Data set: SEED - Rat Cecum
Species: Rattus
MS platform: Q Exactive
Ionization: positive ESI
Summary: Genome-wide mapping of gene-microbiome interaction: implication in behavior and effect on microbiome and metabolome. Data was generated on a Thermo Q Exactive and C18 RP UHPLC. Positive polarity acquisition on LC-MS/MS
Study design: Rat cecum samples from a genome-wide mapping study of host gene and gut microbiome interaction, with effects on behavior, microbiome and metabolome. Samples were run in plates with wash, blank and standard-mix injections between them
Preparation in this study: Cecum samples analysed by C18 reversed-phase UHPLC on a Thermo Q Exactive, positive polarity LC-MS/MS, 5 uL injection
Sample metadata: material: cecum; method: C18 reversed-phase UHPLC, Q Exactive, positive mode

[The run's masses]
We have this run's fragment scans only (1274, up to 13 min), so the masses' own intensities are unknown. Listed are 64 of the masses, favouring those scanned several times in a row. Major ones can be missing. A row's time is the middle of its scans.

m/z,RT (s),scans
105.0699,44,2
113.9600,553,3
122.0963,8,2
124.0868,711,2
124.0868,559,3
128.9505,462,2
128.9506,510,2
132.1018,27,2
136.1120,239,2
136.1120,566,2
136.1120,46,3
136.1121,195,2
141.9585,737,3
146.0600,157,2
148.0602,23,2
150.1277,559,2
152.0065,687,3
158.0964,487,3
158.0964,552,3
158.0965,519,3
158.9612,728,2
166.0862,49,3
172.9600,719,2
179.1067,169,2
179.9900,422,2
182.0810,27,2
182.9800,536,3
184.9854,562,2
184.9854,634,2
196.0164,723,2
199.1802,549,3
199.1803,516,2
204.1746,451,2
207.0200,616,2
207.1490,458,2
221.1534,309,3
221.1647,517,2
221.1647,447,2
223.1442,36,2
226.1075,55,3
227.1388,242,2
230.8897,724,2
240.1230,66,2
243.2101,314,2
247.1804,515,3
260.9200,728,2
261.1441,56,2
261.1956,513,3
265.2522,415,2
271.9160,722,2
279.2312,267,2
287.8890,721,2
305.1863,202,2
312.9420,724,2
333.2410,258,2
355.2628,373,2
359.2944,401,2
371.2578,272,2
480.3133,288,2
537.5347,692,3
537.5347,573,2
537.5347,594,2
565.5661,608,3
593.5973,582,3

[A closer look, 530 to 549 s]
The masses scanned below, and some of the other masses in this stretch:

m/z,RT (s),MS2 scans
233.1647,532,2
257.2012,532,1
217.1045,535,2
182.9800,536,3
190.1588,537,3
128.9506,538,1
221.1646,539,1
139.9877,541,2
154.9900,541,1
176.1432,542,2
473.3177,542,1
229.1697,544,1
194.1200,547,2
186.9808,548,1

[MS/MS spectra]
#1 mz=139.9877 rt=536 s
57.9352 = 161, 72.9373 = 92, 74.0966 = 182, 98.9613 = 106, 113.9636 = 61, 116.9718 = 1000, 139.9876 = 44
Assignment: Reads as inorganic or metal-containing ion.

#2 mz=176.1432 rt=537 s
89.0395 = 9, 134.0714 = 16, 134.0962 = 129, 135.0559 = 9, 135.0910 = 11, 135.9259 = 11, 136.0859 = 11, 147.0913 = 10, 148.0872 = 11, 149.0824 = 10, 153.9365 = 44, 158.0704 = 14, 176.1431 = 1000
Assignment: Composition C12H18N+; not identified further. This scan alone may not settle the call.
Fragment ions: 176.1431 = C12H18N+ (precursor); 134.0962 = C9H12N+ loss of C3H6

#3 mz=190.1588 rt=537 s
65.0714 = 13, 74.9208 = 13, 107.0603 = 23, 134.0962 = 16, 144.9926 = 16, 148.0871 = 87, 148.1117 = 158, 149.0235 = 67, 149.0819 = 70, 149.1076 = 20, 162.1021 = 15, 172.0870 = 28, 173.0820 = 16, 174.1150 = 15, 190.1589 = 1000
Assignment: Composition C13H20N+; not identified further. This scan alone may not settle the call.

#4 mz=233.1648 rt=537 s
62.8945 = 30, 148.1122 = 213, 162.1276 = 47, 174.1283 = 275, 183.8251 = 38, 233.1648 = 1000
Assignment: Ion C14H21N2O+, likely [M+H]+ of C14H20N2O; structure open.
Fragment ions: 233.1648 = C14H21N2O+ (precursor); 174.1283 = C12H16N+ loss of C2H5NO; 162.1276 = C11H16N+ loss of C3H5NO; 148.1122 = C10H14N+ loss of C4H7NO

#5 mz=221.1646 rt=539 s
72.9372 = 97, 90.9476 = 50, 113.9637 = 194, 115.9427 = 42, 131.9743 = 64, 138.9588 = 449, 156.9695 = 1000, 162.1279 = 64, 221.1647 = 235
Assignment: Reads as inorganic or metal-containing ion.

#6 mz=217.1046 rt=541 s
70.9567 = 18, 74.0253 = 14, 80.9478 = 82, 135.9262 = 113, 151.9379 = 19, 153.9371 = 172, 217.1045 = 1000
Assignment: Reads as inorganic or metal-containing ion.

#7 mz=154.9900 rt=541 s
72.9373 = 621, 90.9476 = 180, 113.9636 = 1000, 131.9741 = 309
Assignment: Reads as inorganic or metal-containing ion.

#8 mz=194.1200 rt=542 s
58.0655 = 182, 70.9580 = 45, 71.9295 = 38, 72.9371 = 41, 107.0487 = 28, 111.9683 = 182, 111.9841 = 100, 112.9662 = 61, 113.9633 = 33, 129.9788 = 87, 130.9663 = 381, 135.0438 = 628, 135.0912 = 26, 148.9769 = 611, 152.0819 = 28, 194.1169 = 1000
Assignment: Ion C11H16NO2+, likely [M+H]+ of C11H15NO2; structure open.

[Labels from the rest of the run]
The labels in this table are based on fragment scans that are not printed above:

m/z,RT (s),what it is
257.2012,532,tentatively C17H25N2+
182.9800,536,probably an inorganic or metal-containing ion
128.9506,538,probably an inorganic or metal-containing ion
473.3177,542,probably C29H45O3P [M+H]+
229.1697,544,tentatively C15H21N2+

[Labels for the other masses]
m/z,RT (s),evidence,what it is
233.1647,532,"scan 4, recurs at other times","probably C14H20N2O [M+H]+ (perhaps background, or a peak's tail)"
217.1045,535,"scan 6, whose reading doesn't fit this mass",unknown
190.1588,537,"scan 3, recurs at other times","probably C13H20N+ (perhaps background, or a peak's tail)"
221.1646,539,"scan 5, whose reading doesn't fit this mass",unknown
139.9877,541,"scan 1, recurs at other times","probably an inorganic or metal-containing ion (perhaps background, or a peak's tail)"
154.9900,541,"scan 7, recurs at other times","probably an inorganic or metal-containing ion (perhaps background, or a peak's tail)"
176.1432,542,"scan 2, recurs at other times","probably C12H18N+ (perhaps background, or a peak's tail)"
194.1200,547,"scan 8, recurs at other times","probably C11H15NO2 [M+H]+ (perhaps background, or a peak's tail)"
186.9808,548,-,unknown